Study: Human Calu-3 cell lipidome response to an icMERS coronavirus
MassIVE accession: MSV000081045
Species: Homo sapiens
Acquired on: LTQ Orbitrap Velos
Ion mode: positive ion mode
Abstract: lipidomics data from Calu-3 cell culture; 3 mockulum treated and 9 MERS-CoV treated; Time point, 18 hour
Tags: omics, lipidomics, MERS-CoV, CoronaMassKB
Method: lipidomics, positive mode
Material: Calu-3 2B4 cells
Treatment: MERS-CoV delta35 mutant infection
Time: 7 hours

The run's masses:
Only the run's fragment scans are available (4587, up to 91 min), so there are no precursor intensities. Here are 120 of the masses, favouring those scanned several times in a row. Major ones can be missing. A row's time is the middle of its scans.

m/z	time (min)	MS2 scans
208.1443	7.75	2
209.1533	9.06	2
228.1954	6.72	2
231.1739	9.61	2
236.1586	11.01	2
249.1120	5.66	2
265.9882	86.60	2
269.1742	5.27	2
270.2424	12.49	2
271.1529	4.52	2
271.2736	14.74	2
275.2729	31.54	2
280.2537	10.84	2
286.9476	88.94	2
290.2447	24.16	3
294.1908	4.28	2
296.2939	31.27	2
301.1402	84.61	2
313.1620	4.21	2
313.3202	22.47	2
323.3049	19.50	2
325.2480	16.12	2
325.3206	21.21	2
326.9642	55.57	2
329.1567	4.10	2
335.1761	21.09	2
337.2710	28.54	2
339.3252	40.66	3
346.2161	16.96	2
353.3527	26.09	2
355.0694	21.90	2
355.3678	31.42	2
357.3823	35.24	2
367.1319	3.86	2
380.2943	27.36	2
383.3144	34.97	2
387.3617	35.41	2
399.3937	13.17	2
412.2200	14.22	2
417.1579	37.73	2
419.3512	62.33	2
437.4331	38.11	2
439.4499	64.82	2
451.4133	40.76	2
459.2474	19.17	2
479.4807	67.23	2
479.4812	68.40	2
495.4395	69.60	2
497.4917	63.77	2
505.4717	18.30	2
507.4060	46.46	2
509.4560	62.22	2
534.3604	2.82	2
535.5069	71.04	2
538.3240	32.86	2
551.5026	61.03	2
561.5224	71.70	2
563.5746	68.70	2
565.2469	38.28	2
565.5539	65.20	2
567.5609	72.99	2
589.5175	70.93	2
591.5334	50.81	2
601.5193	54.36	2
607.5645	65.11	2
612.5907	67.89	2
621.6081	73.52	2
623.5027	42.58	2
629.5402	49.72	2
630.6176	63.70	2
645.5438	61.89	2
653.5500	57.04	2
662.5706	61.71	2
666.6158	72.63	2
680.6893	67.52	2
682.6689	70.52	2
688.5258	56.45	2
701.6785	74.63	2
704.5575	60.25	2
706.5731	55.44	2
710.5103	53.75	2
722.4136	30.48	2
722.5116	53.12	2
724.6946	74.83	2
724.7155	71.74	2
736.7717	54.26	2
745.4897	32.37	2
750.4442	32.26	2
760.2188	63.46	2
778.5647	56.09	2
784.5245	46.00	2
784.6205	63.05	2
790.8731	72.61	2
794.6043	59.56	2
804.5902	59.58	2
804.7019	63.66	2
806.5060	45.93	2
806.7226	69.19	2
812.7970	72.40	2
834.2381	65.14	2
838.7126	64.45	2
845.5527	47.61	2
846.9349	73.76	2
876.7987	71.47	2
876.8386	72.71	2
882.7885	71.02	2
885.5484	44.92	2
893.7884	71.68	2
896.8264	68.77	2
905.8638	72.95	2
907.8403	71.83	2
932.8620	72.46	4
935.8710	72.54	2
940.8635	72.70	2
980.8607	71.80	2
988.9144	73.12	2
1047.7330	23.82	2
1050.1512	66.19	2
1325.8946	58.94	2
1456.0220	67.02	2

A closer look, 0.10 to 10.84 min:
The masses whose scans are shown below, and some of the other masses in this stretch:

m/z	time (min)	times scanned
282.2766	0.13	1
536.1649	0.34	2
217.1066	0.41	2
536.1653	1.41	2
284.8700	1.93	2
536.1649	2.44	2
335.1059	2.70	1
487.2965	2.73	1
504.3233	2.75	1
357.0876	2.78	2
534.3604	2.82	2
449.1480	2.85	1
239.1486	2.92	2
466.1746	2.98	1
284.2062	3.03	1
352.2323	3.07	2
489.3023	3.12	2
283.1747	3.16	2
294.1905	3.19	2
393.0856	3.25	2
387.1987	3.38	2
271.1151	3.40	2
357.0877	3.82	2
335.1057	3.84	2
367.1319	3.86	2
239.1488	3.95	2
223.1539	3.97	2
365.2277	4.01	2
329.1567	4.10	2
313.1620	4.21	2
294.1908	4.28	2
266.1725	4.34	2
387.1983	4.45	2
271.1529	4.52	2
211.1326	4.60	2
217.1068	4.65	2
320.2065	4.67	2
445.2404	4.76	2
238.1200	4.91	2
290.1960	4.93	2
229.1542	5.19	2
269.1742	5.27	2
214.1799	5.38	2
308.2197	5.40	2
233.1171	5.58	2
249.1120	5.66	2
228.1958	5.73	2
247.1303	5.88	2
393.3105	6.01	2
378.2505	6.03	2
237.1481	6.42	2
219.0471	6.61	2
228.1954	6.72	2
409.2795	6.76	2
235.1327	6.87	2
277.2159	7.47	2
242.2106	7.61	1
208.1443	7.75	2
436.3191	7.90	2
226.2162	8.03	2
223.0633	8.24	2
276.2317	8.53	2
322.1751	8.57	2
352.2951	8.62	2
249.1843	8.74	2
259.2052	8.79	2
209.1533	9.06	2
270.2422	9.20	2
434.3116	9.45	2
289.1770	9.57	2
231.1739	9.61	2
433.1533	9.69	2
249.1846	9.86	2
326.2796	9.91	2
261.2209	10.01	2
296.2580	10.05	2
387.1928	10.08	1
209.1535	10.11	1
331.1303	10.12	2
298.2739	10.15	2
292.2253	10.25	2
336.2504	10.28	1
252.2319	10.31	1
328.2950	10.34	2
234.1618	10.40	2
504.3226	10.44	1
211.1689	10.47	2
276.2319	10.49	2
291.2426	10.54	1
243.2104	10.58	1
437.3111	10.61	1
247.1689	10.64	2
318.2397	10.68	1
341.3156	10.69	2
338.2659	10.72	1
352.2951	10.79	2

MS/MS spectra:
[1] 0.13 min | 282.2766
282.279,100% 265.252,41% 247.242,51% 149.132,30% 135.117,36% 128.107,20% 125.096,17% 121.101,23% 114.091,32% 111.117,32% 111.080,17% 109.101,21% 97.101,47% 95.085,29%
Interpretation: Tentatively the lipid FA 18:1 amide (C18H35NO, [M+H]+).
Assigned peaks:
95.085 C7H11+
97.101 C7H13+
109.101 C8H13+
111.080 C7H11O+
111.117 C8H15+
114.091 C6H12NO+
121.101 C9H13+
125.096 C8H13O+
128.107 C7H14NO+
135.117 C10H15+
149.132 C11H17+
247.242 C18H31+ (loss of H2O + NH3)
265.252 C18H33O+ (loss of NH3)
282.279 C18H36NO+ (precursor)

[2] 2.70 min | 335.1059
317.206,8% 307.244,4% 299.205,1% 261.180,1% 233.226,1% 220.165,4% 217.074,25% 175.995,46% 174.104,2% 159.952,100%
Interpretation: Tentative composition C16H19N2O4S+. A better scan would help confirm this. Some main peaks are unassigned, so the spectrum may be mixed.

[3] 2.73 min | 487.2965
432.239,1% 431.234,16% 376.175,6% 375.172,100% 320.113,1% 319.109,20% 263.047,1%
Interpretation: [M+H]+ of C29H43O4P; best candidate, uncertain: CC(C)(C)c1cc2c(c(C(C)(C)C)c1)OP(=O)(O)Oc1c(cc(C(C)(C)C)cc1C(C)(C)C)C2. Likely class: Organic phosphoric acids and derivatives.
Assigned peaks:
319.109 C17H20O4P+
375.172 C21H28O4P+
431.234 C25H36O4P+ (loss of C4H8)
Possible structures for C29H43O4P [M+H]+ (probability):
CC(C)(C)c1cc2c(c(C(C)(C)C)c1)OP(=O)(O)Oc1c(cc(C(C)(C)C)cc1C(C)(C)C)C2 (0.53)
CC(C)(C)c1ccc2c(C(C)(C)C)c1Cc1c(C(C)(C)C)ccc(c1C(C)(C)C)OP(=O)(O)O2 (0.04)
COP1(=O)Oc2c(cc(C(C)(C)C)cc2C(C)(C)C)-c2cc(C(C)(C)C)cc(C(C)(C)C)c2O1 (0.04)
CC(C)(C)c1cc2c(c(C(C)(C)C)c1)Cc1c(cc(C(C)(C)C)cc1C(C)(C)C)OP(=O)(O)O2 (0.04)
something else (0.35)

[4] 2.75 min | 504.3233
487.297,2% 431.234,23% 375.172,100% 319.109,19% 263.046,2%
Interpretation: Likely formula C29H43O4P ([M+NH4]+, ion C29H47NO4P+).
Assigned peaks:
319.109 C17H20O4P+
375.172 C21H28O4P+
431.234 C25H36O4P+ (loss of C4H11N)
Possible structures for C29H43O4P [M+NH4]+ (probability):
CC(C)(C)c1cc2c(c(C(C)(C)C)c1)OP(=O)(O)Oc1c(cc(C(C)(C)C)cc1C(C)(C)C)C2 (0.37)
something else (0.63)

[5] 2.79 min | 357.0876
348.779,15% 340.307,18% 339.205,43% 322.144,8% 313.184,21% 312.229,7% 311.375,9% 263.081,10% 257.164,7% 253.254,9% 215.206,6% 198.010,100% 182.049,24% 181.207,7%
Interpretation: Likely Penicillin G, CC1(C)SC2C(NC(=O)Cc3ccccc3)C(=O)N2C1C(=O)O or a close isomer (C16H18N2O4S, [M+Na]+). Likely class: Peptidomimetics. A better scan would help confirm this.
Assigned peaks:
198.010 C10H7NaOS+•
263.081 C16H11N2O2+

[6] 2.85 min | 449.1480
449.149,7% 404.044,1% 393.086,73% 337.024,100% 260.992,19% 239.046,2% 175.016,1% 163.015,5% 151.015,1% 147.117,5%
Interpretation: [M+H]+ of C19H30O8P2; best candidate, uncertain: CC(C)(C)c1ccc(OP2(=O)OCC3(COP(=O)(O)OC3)CO2)c(C(C)(C)C)c1.
Assigned peaks:
147.117 C11H15+
163.015 C5H8O4P+
260.992 C5H11O8P2+
337.024 C11H15O8P2+
393.086 C15H23O8P2+ (loss of C4H8)
449.149 C19H31O8P2+ (precursor)
Possible structures for C19H30O8P2 [M+H]+ (probability):
CC(C)(C)c1ccc(OP2(=O)OCC3(COP(=O)(O)OC3)CO2)c(C(C)(C)C)c1 (0.52)
something else (0.48)

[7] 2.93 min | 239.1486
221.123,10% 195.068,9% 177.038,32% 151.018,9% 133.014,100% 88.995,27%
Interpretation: Ion formula C10H23O6+; adduct and structure open. A better scan would help confirm this. Some main peaks are unassigned, so the spectrum may be mixed.

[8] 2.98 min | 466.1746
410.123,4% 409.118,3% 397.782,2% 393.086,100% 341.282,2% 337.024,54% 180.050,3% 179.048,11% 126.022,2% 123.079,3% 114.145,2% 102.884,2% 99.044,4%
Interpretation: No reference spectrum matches. Formula candidates: C28H24N3O4+ 0.56.

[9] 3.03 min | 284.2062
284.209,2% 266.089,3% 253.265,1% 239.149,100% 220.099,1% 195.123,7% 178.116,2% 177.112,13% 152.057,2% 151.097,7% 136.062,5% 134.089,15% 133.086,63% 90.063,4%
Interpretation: [M+NH4]+ of C12H26O6; best candidate, uncertain: 3,6,9,12,15-Pentaoxaheptadecan-1-ol, CCOCCOCCOCCOCCOCCO. Likely class: Organooxygen compounds.
Assigned peaks:
133.086 C6H13O3+
151.097 C6H15O4+
195.123 C8H19O5+ (loss of C4H11NO)
239.149 C10H23O6+ (loss of C2H7N)
284.209 C12H30NO6+ (precursor)
Possible structures for C12H26O6 [M+NH4]+ (probability):
3,6,9,12,15-Pentaoxaheptadecan-1-ol, CCOCCOCCOCCOCCOCCO (0.51)
something else (0.49)

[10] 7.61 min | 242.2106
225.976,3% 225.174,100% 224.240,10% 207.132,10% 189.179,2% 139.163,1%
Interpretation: Tentative composition C14H28NO2+.

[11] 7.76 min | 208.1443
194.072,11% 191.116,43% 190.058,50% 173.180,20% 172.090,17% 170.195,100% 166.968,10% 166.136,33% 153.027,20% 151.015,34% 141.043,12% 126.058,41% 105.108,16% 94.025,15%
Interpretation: Tentative composition C11H18N3O+. A better scan would help confirm this. Some main peaks are unassigned, so the spectrum may be mixed.

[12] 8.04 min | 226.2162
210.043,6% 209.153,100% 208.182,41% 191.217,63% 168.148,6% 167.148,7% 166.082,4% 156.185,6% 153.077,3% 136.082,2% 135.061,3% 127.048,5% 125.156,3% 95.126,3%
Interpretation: Ion formula C14H28NO+; adduct and structure open. A better scan would help confirm this. Some main peaks are unassigned, so the spectrum may be mixed.

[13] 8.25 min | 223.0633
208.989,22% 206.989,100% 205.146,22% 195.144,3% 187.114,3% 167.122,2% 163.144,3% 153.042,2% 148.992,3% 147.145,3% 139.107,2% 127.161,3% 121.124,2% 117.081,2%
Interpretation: Reads as siloxane background ion. A better scan would help confirm this.

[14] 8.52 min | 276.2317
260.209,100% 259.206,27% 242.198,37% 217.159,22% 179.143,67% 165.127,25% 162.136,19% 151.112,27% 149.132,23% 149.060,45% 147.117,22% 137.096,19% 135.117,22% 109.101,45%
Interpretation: Ion formula C18H30NO+; adduct and structure open. A better scan would help confirm this.
Assigned peaks:
109.101 C8H13+
135.117 C10H15+
137.096 C9H13O+
147.117 C11H15+
149.132 C11H17+
151.112 C10H15O+
165.127 C11H17O+
179.143 C12H19O+ (loss of C6H11N)
217.159 C15H21O+ (loss of C3H9N)
259.206 C18H27O+ (loss of NH3)

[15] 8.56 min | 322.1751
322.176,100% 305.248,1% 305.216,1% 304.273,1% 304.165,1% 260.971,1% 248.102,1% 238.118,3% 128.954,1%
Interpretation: Likely formula C16H23N3O4 ([M+H]+, ion C16H24N3O4+). A better scan would help confirm this.
Assigned peaks:
238.118 C11H16N3O3+ (loss of C5H8O)
248.102 C12H14N3O3+ (loss of C4H10O)
304.165 C16H22N3O3+ (loss of H2O)
322.176 C16H24N3O4+ (precursor)
Possible structures for C16H23N3O4 [M+H]+ (probability):
1-[4-(4-methoxy-2-nitrophenyl)piperazin-1-yl]pentan-1-one, CCCCC(=O)N1CCN(c2ccc(OC)cc2[N+](=O)[O-])CC1 (0.12)
Cn1c(CCCC(=O)O)nc2cc(N(CCO)CCO)ccc21 (0.10)
O=C(NCC1OCC(NC2CCOCC2)C1O)c1ccncc1 (0.04)
something else (0.74)

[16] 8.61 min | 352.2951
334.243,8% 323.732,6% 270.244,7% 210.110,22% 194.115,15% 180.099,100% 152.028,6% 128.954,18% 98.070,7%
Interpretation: Tentative composition C20H38N3O2+. A better scan would help confirm this.

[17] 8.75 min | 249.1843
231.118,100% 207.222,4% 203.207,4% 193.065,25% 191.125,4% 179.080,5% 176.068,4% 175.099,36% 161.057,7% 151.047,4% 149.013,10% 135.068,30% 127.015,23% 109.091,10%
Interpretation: Ion formula C16H25O2+; adduct and structure open. A better scan would help confirm this. Some main peaks are unassigned, so the spectrum may be mixed.

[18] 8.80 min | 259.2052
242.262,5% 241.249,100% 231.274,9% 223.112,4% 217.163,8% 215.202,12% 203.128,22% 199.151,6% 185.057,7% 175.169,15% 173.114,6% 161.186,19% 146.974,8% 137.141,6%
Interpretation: Ion formula C18H27O+; adduct and structure open. A better scan would help confirm this. Some main peaks are unassigned, so the spectrum may be mixed.

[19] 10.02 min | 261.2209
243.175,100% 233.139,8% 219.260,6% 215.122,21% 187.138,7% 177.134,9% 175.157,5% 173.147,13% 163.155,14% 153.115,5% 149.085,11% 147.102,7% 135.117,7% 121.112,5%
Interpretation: Ion formula C18H29O+; adduct and structure open. A better scan would help confirm this. Some main peaks are unassigned, so the spectrum may be mixed.

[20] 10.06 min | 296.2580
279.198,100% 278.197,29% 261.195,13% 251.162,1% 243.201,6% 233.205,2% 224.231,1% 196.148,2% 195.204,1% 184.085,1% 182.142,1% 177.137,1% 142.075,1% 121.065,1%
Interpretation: Ion formula C18H34NO2+; adduct and structure open. A better scan would help confirm this. Some main peaks are unassigned, so the spectrum may be mixed.

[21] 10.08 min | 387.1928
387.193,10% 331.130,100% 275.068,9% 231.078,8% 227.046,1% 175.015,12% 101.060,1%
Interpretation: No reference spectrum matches. Formula candidates: C19H32O6P+ 0.22. Neutral losses: C4H8 to 331.130.

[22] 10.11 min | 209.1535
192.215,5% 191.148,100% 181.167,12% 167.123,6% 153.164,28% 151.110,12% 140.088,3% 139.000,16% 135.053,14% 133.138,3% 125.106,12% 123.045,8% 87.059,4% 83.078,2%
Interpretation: Tentative composition C13H21O2+. Some main peaks are unassigned, so the spectrum may be mixed.

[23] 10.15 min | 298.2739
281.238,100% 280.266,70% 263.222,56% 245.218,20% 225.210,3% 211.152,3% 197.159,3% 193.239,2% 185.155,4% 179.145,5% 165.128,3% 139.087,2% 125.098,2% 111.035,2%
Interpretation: Ion formula C18H36NO2+; adduct and structure open. A better scan would help confirm this. Some main peaks are unassigned, so the spectrum may be mixed.

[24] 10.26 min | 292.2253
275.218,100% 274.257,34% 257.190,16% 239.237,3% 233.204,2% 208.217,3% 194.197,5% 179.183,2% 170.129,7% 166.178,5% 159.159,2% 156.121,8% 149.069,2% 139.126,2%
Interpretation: Ion formula C18H30NO2+; adduct and structure open. A better scan would help confirm this. Some main peaks are unassigned, so the spectrum may be mixed.

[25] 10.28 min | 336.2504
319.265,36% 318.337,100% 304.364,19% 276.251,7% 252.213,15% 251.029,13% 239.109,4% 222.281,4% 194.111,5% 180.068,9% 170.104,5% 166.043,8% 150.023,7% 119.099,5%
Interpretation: Tentative composition C18H35NNaO3+. This ion alone may not settle the call. Some main peaks are unassigned, so the spectrum may be mixed.

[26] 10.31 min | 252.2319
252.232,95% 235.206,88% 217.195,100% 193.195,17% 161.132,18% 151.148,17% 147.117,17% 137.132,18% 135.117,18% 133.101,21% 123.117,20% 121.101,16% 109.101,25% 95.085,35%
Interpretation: Likely formula C16H29NO ([M+H]+, ion C16H30NO+). Likely class: Fatty Acyls.
Assigned peaks:
95.085 C7H11+
109.101 C8H13+
121.101 C9H13+
123.117 C9H15+
133.101 C10H13+
135.117 C10H15+
137.132 C10H17+
151.148 C11H19+
193.195 C14H25+ (loss of C2H5NO)
217.195 C16H25+ (loss of H2O + NH3)
235.206 C16H27O+ (loss of NH3)
252.232 C16H30NO+ (precursor)

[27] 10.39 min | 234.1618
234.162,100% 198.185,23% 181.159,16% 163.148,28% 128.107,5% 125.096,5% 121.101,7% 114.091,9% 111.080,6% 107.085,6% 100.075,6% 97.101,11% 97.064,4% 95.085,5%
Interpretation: Tentative composition C12H25ClNO+. A better scan would help confirm this.
Assigned peaks:
95.085 C7H11+
97.064 C6H9O+
97.101 C7H13+
100.075 C5H10NO+
107.085 C8H11+
111.080 C7H11O+
114.091 C6H12NO+
121.101 C9H13+
125.096 C8H13O+
128.107 C7H14NO+
198.185 C12H24NO+ (loss of HCl)
234.162 C12H25ClNO+ (precursor)

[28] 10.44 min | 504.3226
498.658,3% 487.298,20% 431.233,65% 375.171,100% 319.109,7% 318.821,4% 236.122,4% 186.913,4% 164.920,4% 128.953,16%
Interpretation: Tentative composition C29H47NO4P+.
Assigned peaks:
319.109 C17H20O4P+
375.171 C21H28O4P+
431.233 C25H36O4P+ (loss of C4H11N)
487.298 C29H44O4P+ (loss of NH3)
Possible structures for C29H43O4P [M+NH4]+ (probability):
CC(C)(C)c1cc2c(c(C(C)(C)C)c1)OP(=O)(O)Oc1c(cc(C(C)(C)C)cc1C(C)(C)C)C2 (0.47)
something else (0.53)

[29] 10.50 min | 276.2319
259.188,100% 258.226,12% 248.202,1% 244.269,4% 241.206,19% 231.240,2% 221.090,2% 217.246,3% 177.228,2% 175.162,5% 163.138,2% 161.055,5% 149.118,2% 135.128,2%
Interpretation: Ion formula C18H30NO+; adduct and structure open. A better scan would help confirm this. Some main peaks are unassigned, so the spectrum may be mixed.

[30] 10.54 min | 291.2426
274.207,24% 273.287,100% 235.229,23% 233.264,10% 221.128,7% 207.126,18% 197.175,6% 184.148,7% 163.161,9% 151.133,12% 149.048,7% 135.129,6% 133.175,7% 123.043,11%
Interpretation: Tentative composition C18H31N2O+. A better scan would help confirm this. Some main peaks are unassigned, so the spectrum may be mixed.

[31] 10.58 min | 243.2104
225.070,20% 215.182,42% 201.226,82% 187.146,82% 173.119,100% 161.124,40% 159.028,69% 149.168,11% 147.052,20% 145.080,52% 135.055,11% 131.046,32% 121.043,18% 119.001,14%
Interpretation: Ion formula C18H27+; adduct and structure open. A better scan would help confirm this. Some main peaks are unassigned, so the spectrum may be mixed.

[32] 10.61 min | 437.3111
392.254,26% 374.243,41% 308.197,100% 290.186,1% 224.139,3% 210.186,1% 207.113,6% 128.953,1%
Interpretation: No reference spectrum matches. Formula candidates: C23H41N4O4+ 0.80. Top candidate: [M+H]+ of C23H40N4O4. Assuming C23H41N4O4+: fragment formulas: 392.254 C21H34N3O4+, 374.243 C21H32N3O3+, 308.197 C16H26N3O3+, 207.113 C11H15N2O2+. Neutral losses: C2H7N to 392.254.

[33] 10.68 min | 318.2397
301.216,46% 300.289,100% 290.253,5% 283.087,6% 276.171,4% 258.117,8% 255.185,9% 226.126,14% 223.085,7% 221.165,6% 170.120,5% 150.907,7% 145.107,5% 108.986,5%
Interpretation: Ion formula C18H33NNaO2+; adduct and structure open. This ion alone may not settle the call. Some main peaks are unassigned, so the spectrum may be mixed.

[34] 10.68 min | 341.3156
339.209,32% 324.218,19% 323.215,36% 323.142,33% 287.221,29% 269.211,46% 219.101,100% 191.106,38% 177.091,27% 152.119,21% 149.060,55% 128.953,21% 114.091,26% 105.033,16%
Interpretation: Tentative composition C20H41N2O2+. A better scan would help confirm this.

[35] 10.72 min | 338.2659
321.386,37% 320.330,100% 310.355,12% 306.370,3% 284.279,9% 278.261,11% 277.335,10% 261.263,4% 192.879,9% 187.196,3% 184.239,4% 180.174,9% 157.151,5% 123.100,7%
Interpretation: Tentative composition C18H37NNaO3+. This ion alone may not settle the call. Some main peaks are unassigned, so the spectrum may be mixed.

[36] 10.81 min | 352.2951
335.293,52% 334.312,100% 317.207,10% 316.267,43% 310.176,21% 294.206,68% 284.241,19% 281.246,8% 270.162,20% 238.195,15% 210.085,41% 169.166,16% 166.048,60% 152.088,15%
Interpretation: Tentative composition C20H38N3O2+. A better scan would help confirm this. Some main peaks are unassigned, so the spectrum may be mixed.

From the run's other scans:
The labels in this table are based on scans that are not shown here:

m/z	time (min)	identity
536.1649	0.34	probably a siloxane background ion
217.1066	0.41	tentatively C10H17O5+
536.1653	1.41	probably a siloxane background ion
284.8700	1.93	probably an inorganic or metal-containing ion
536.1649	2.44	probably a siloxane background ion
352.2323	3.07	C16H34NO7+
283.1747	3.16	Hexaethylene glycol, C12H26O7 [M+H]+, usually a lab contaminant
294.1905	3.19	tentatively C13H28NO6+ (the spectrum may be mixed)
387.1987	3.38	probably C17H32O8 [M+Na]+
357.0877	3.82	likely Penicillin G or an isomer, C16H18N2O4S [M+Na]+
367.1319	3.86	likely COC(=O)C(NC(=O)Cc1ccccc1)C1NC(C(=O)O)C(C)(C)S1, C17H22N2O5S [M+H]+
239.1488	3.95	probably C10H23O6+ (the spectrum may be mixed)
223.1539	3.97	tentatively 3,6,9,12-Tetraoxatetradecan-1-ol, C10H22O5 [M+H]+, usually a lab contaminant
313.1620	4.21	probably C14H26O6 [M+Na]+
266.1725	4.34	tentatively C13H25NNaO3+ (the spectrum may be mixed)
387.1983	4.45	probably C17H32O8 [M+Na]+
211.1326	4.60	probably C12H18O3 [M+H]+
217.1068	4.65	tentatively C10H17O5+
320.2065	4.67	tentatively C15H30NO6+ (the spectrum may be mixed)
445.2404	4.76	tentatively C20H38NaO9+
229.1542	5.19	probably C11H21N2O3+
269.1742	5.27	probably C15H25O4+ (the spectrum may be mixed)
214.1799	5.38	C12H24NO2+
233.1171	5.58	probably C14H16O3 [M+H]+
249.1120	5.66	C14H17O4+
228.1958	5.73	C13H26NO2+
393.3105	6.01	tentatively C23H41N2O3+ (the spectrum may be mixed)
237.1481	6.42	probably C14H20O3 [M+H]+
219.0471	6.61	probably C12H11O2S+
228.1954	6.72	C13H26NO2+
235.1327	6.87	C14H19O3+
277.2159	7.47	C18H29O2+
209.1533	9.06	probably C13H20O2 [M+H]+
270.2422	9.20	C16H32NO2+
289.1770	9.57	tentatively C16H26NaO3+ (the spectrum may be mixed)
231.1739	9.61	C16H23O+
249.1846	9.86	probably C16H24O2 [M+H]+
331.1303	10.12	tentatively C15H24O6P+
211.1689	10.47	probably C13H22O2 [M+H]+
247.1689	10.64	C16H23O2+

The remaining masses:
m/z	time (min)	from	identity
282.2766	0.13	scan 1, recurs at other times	tentatively FA 18:1 amide, C18H35NO [M+H]+, usually a lab contaminant (perhaps background, or a peak's tail)
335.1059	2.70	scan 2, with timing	probably [M+H]+ of the molecule that gives 357.0876 (likely Penicillin G or an isomer)
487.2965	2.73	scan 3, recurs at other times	tentatively CC(C)(C)c1cc2c(c(C(C)(C)C)c1)OP(=O)(O)Oc1c(cc(C(C)(C)C)cc1C(C)(C)C)C2, C29H43O4P [M+H]+, usually a lab contaminant (perhaps background, or a peak's tail)
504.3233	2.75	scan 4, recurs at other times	probably C29H43O4P [M+NH4]+ (perhaps background, or a peak's tail)
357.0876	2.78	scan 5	likely Penicillin G or an isomer, C16H18N2O4S [M+Na]+
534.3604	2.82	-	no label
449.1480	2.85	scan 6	tentatively CC(C)(C)c1ccc(OP2(=O)OCC3(COP(=O)(O)OC3)CO2)c(C(C)(C)C)c1, C19H30O8P2 [M+H]+, usually a lab contaminant
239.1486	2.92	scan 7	probably C10H23O6+ (the spectrum may be mixed)
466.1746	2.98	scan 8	no label
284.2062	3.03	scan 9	tentatively 3,6,9,12,15-Pentaoxaheptadecan-1-ol, C12H26O6 [M+NH4]+, usually a lab contaminant
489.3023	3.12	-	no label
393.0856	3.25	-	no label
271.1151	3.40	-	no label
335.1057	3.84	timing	probably [M+H]+ of the molecule that gives 357.0877 (likely Penicillin G or an isomer)
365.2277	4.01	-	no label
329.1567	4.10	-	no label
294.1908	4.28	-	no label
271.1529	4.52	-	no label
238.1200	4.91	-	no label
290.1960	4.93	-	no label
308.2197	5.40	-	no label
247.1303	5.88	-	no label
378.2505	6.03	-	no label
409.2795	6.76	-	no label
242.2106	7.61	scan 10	tentatively C14H28NO2+
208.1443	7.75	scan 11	tentatively C11H18N3O+ (the spectrum may be mixed)
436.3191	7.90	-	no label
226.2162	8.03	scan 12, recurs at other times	probably C14H28NO+ (the spectrum may be mixed) (perhaps background, or a peak's tail)
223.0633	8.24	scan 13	probably a siloxane background ion
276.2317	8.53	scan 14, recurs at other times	probably C18H30NO+ (perhaps background, or a peak's tail)
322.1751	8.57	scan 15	probably C16H23N3O4 [M+H]+
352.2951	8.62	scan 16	tentatively C20H38N3O2+
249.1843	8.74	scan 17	probably C16H25O2+ (the spectrum may be mixed)
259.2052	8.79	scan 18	probably C18H27O+ (the spectrum may be mixed)
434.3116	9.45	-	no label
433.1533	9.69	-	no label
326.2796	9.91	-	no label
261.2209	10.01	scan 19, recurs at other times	probably C18H29O+ (the spectrum may be mixed) (perhaps background, or a peak's tail)
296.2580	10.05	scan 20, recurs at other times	probably C18H34NO2+ (the spectrum may be mixed) (perhaps background, or a peak's tail)
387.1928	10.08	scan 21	no label
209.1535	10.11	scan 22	tentatively C13H21O2+ (the spectrum may be mixed)
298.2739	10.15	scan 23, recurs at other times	probably C18H36NO2+ (the spectrum may be mixed) (perhaps background, or a peak's tail)
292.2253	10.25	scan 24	probably C18H30NO2+ (the spectrum may be mixed)
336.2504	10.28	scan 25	tentatively C18H35NNaO3+ (the spectrum may be mixed)
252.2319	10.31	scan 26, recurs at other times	probably C16H29NO [M+H]+ (perhaps background, or a peak's tail)
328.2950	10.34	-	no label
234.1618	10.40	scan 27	tentatively C12H25ClNO+
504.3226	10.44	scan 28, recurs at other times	tentatively C29H47NO4P+ (perhaps background, or a peak's tail)
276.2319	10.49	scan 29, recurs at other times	probably C18H30NO+ (the spectrum may be mixed) (perhaps background, or a peak's tail)
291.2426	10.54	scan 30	tentatively C18H31N2O+ (the spectrum may be mixed)
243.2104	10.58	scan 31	probably C18H27+ (the spectrum may be mixed)
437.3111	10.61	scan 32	no label
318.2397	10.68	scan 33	probably C18H33NNaO2+ (the spectrum may be mixed)
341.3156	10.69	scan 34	tentatively C20H41N2O2+
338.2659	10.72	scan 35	tentatively C18H37NNaO3+ (the spectrum may be mixed)
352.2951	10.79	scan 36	tentatively C20H38N3O2+ (the spectrum may be mixed)

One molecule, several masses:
- At 2.78 min, 2 masses probably come from one molecule, likely Penicillin G or an isomer (C16H18N2O4S): 357.0876 [M+Na]+ and 335.1059 [M+H]+.
- At 3.82 min, 2 masses probably come from one molecule, likely Penicillin G or an isomer (C16H18N2O4S): 357.0877 [M+Na]+ and 335.1057 [M+H]+.